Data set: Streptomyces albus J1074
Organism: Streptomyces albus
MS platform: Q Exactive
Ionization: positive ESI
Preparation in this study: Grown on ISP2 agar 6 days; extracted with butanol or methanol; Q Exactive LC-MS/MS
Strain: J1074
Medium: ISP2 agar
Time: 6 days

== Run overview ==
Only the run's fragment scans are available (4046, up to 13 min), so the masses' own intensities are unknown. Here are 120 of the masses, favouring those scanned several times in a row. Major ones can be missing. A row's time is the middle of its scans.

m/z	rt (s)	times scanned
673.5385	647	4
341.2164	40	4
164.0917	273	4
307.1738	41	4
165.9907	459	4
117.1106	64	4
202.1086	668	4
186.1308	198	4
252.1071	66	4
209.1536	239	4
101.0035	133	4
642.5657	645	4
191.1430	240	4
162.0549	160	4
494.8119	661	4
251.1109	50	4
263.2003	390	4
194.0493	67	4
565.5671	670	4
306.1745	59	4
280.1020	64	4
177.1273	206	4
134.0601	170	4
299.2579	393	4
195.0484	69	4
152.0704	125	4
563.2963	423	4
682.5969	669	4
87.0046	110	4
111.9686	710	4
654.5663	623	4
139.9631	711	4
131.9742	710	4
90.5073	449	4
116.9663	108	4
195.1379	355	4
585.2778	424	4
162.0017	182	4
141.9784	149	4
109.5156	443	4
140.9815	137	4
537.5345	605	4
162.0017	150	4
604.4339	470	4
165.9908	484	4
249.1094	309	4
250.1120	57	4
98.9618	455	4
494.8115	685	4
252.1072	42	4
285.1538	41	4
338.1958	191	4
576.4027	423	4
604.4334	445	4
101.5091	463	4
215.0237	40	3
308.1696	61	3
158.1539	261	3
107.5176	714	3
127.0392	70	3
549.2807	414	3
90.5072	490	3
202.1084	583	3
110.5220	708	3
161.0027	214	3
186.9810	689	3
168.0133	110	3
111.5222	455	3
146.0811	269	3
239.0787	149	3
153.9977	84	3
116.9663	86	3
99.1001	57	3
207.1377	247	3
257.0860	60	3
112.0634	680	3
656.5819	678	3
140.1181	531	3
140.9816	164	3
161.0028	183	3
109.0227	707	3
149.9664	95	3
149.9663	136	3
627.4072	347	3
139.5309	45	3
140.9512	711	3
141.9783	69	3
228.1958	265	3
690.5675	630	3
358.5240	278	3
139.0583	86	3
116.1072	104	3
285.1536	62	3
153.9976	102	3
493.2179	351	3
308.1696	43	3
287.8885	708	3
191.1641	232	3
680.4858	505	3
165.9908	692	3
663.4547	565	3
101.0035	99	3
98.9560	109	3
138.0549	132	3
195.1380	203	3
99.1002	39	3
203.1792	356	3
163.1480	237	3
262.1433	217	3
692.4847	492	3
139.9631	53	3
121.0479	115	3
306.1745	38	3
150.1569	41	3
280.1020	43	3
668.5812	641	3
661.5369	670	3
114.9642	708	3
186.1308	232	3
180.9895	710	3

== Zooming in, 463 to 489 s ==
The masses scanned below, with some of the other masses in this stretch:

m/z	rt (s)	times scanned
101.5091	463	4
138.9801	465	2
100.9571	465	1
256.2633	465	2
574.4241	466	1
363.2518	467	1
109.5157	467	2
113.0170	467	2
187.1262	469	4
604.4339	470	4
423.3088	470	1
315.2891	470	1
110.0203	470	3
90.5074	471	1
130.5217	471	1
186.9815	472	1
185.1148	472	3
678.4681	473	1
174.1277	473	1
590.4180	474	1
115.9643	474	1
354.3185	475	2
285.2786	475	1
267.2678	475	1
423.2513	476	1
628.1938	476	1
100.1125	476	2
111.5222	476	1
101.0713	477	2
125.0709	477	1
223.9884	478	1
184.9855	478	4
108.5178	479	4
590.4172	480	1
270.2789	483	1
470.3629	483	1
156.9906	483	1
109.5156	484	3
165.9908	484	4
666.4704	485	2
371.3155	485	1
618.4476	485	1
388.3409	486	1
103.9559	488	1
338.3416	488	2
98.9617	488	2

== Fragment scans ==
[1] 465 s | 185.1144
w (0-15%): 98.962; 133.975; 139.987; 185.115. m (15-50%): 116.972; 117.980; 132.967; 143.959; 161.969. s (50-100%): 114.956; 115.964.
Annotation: Reads as inorganic or metal-containing ion. Estimated probability 0.80.

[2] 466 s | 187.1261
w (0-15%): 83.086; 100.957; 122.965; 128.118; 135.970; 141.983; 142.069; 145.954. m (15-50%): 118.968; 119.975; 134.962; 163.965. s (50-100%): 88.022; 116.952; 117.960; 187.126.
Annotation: Ion formula probably C9H19N2S+. Some main peaks are unassigned, so the spectrum may be mixed.

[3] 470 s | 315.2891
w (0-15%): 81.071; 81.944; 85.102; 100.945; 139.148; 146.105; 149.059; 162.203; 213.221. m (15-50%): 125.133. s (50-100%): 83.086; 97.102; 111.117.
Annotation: Likely the lipid MG O-16:1 (C19H38O3, [M+H]+). Estimated probability 0.74.
Assigned peaks: 81.071: C6H9+ | 83.086: C6H11+ | 85.102: C6H13+ | 97.102: C7H13+ | 111.117: C8H15+ | 125.133: C9H17+ | 139.148: C10H19+ | 213.221: C14H29O+

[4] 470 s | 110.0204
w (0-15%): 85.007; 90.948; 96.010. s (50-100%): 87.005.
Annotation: Reads as inorganic or metal-containing ion. Estimated probability 0.92.

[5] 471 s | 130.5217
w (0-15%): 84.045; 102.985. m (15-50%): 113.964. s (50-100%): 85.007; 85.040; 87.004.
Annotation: No annotation.

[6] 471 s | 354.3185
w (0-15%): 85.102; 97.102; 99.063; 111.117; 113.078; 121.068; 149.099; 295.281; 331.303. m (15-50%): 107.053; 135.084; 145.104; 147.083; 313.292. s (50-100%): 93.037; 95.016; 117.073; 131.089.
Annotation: Fragments with one fitting formula: 111.117 C8H15+, 97.102 C7H13+, 85.102 C6H13+.

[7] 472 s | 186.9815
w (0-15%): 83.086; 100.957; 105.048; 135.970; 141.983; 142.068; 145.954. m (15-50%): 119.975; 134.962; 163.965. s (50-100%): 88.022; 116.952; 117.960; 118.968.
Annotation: Reads as inorganic or metal-containing ion. Estimated probability 0.80.

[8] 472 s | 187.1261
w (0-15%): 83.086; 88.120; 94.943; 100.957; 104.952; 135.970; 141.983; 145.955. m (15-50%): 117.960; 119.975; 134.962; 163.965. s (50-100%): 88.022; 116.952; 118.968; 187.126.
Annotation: [M+H]+ of C9H18N2S; best candidate, uncertain: 3-cyclohexyl-1,1-dimethylthiourea, CN(C)C(=S)NC1CCCCC1. Some main peaks are unassigned, so the spectrum may be mixed.

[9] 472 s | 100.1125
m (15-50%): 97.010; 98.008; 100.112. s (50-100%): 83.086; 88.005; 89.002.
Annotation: Ion formula probably C6H14N+. Some main peaks are unassigned, so the spectrum may be mixed.

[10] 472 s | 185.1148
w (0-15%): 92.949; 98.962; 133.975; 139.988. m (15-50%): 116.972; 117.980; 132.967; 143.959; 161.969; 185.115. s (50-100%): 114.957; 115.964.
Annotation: Reads as inorganic or metal-containing ion. Estimated probability 0.80.

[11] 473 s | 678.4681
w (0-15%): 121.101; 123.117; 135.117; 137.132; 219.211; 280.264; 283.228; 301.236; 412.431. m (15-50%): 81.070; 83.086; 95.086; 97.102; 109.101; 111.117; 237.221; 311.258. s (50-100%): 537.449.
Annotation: Mass differences fit C2H8NO4P to 537.449. Fragments with one fitting formula: 137.132 C10H17+, 135.117 C10H15+, 123.117 C9H15+, 121.101 C9H13+, 111.117 C8H15+, 109.101 C8H13+, 97.102 C7H13+, 95.086 C7H11+, 83.086 C6H11+, 81.070 C6H9+. Candidate ion formulas, none certain: C37H64N3O8+, score 0.12.

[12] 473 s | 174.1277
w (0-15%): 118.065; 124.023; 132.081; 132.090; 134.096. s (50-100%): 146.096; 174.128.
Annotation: The ion is C12H16N+. Estimated probability 1.00.
Assigned peaks: 118.065: C8H8N+ (C4H8 lost) | 132.081: C9H10N+ (C3H6 lost) | 134.096: C9H12N+ (C3H4 lost) | 146.096: C10H12N+ (C2H4 lost) | 174.128: precursor

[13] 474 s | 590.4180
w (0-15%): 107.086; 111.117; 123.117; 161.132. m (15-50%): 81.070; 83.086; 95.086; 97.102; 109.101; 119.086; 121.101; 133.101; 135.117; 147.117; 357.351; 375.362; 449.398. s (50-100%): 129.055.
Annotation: Likely formula C31H60NO7P ([M+H]+, ion C31H61NO7P+). Estimated probability 0.88. Likely class: Glycerophospholipids.
Assigned peaks: 81.070: C6H9+ | 83.086: C6H11+ | 95.086: C7H11+ | 97.102: C7H13+ | 107.086: C8H11+ | 109.101: C8H13+ | 111.117: C8H15+ | 119.086: C9H11+ | 121.101: C9H13+ | 123.117: C9H15+ | 129.055: C6H9O3+ | 133.101: C10H13+ | 135.117: C10H15+ | 147.117: C11H15+ | 161.132: C12H17+ | 375.362: C26H47O+

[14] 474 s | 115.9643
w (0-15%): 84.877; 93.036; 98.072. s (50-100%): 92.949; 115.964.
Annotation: Reads as inorganic or metal-containing ion. Estimated probability 0.65.

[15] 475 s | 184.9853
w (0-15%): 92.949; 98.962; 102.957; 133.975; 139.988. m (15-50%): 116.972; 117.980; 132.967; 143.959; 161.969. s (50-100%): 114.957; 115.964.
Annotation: Reads as inorganic or metal-containing ion. Estimated probability 0.80.

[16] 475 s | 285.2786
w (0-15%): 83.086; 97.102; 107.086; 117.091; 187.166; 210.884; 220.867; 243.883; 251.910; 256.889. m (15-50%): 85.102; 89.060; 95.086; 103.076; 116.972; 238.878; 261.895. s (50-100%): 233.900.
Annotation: The ion is C18H37O2+. Some main peaks are unassigned, so the spectrum may be mixed.

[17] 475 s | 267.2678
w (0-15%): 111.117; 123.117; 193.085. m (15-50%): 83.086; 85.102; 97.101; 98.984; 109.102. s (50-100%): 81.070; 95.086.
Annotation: The ion is C18H35O+. Estimated probability 1.00. Likely class: Fatty Acyls.
Ranked candidates for C18H36O2 [M+H-H2O]+: stearic acid, CCCCCCCCCCCCCCCCCC(=O)O 0.10 | something else 0.90
Assigned peaks: 81.070: C6H9+ | 83.086: C6H11+ | 85.102: C6H13+ | 95.086: C7H11+ | 97.101: C7H13+ | 109.102: C8H13+ | 123.117: C9H15+

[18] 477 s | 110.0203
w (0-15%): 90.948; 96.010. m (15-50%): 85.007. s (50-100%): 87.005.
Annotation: Reads as inorganic or metal-containing ion. Estimated probability 0.92.

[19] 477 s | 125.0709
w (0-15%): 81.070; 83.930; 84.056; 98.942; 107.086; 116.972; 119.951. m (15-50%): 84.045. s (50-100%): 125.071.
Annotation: The ion is C6H9N2O+. Estimated probability 1.00.
Assigned peaks: 84.045: C4H6NO+ (C2H3N lost) | 125.071: precursor

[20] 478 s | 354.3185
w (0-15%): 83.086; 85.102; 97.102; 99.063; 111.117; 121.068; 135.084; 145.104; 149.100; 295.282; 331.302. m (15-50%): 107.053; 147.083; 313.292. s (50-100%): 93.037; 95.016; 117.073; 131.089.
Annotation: Fragments with one fitting formula: 111.117 C8H15+, 97.102 C7H13+, 85.102 C6H13+, 83.086 C6H11+.

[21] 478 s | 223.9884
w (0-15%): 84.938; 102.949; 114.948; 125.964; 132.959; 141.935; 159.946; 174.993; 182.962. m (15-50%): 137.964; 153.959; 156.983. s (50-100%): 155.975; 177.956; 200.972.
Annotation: Reads as inorganic or metal-containing ion. Estimated probability 0.80.

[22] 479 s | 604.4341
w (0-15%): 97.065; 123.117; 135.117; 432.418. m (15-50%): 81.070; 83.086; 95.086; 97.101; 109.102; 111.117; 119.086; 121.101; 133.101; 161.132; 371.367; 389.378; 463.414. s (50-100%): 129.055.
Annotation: Ion formula probably C32H63NO7P+. Estimated probability 0.70. Likely class: Glycerophospholipids.
Assigned peaks: 81.070: C6H9+ | 83.086: C6H11+ | 95.086: C7H11+ | 97.065: C6H9O+ | 97.101: C7H13+ | 109.102: C8H13+ | 111.117: C8H15+ | 119.086: C9H11+ | 121.101: C9H13+ | 123.117: C9H15+ | 129.055: C6H9O3+ | 133.101: C10H13+ | 135.117: C10H15+ | 161.132: C12H17+ | 371.367: C27H47+ | 389.378: C27H49O+ | 463.414: C30H55O3+

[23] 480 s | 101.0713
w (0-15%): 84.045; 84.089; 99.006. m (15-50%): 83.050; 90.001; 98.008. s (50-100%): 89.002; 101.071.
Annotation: Ion formula probably C4H9N2O+. The call may need more than this one scan. Some main peaks are unassigned, so the spectrum may be mixed.

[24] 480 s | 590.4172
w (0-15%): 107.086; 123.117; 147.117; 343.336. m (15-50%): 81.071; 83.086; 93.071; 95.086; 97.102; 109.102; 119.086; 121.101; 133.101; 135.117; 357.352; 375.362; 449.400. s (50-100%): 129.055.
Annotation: Ion formula probably C31H61NO7P+. Estimated probability 0.90. Likely class: Glycerophospholipids.
Assigned peaks: 81.071: C6H9+ | 83.086: C6H11+ | 93.071: C7H9+ | 95.086: C7H11+ | 97.102: C7H13+ | 107.086: C8H11+ | 109.102: C8H13+ | 119.086: C9H11+ | 121.101: C9H13+ | 123.117: C9H15+ | 129.055: C6H9O3+ | 133.101: C10H13+ | 135.117: C10H15+ | 147.117: C11H15+ | 343.336: C25H43+ | 357.352: C26H45+ | 375.362: C26H47O+ | 449.400: C29H53O3+

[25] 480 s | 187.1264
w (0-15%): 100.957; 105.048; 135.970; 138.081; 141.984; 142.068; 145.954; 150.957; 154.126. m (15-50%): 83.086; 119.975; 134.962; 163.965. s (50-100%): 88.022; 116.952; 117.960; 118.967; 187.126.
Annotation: Ion formula probably C9H19N2S+. Some main peaks are unassigned, so the spectrum may be mixed.

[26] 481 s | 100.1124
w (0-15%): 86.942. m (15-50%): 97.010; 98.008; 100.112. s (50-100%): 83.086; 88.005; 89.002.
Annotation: Ion formula probably C6H14N+.

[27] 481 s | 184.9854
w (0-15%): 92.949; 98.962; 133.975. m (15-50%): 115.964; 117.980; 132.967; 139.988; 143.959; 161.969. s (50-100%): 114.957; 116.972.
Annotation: Reads as inorganic or metal-containing ion. Estimated probability 0.80.

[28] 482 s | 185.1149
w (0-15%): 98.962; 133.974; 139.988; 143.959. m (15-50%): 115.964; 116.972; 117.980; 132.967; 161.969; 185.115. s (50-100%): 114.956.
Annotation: Reads as inorganic or metal-containing ion. Estimated probability 0.80.

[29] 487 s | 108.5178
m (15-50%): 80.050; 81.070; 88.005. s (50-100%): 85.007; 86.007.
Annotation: No confident match or formula.

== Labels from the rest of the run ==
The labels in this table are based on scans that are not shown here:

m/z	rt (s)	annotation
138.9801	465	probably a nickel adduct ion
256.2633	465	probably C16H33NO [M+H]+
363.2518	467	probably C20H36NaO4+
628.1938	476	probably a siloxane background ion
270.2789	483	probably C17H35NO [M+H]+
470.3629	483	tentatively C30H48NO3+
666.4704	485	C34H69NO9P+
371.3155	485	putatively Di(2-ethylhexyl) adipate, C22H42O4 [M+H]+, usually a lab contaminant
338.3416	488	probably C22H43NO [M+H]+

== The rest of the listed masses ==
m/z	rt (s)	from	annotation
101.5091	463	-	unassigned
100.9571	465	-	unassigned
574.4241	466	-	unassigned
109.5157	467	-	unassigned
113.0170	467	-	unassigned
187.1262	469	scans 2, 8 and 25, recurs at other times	tentatively 3-cyclohexyl-1,1-dimethylthiourea, C9H18N2S [M+H]+ (the spectrum may be mixed) (perhaps background, or a peak's tail)
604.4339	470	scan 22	tentatively C32H63NO7P+
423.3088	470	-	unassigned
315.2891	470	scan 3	likely MG O-16:1, C19H38O3 [M+H]+
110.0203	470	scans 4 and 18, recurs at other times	probably an inorganic or metal-containing ion (perhaps background, or a peak's tail)
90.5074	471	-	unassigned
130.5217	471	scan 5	unassigned
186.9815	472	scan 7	probably an inorganic or metal-containing ion
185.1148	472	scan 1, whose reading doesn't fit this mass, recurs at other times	unassigned (perhaps background, or a peak's tail)
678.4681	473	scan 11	unassigned
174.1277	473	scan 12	C12H16N+
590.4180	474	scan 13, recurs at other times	probably C31H60NO7P [M+H]+ (perhaps background, or a peak's tail)
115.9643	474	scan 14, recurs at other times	probably an inorganic or metal-containing ion (perhaps background, or a peak's tail)
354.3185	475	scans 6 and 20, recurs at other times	unassigned (perhaps background, or a peak's tail)
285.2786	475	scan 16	probably C18H37O2+ (the spectrum may be mixed)
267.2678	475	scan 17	C18H35O+
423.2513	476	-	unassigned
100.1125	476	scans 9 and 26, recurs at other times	tentatively C6H14N+ (the spectrum may be mixed) (perhaps background, or a peak's tail)
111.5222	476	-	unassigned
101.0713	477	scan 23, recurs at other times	tentatively C4H9N2O+ (the spectrum may be mixed) (perhaps background, or a peak's tail)
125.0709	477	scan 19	C6H9N2O+
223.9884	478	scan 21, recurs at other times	probably an inorganic or metal-containing ion (perhaps background, or a peak's tail)
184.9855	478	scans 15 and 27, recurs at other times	probably an inorganic or metal-containing ion (perhaps background, or a peak's tail)
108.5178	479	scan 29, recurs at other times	unassigned (perhaps background, or a peak's tail)
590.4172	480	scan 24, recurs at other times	tentatively C31H61NO7P+ (perhaps background, or a peak's tail)
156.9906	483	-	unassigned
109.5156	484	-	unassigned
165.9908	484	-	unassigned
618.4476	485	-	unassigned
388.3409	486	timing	probably [M+NH4]+ of the molecule that gives 371.3155 (putatively Di(2-ethylhexyl) adipate), usually a lab contaminant
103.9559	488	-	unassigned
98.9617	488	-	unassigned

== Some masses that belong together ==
- At 485 s, 2 masses probably come from one molecule, putatively Di(2-ethylhexyl) adipate (C22H42O4), usually a lab contaminant: 371.3155 [M+H]+ and 388.3409 [M+NH4]+.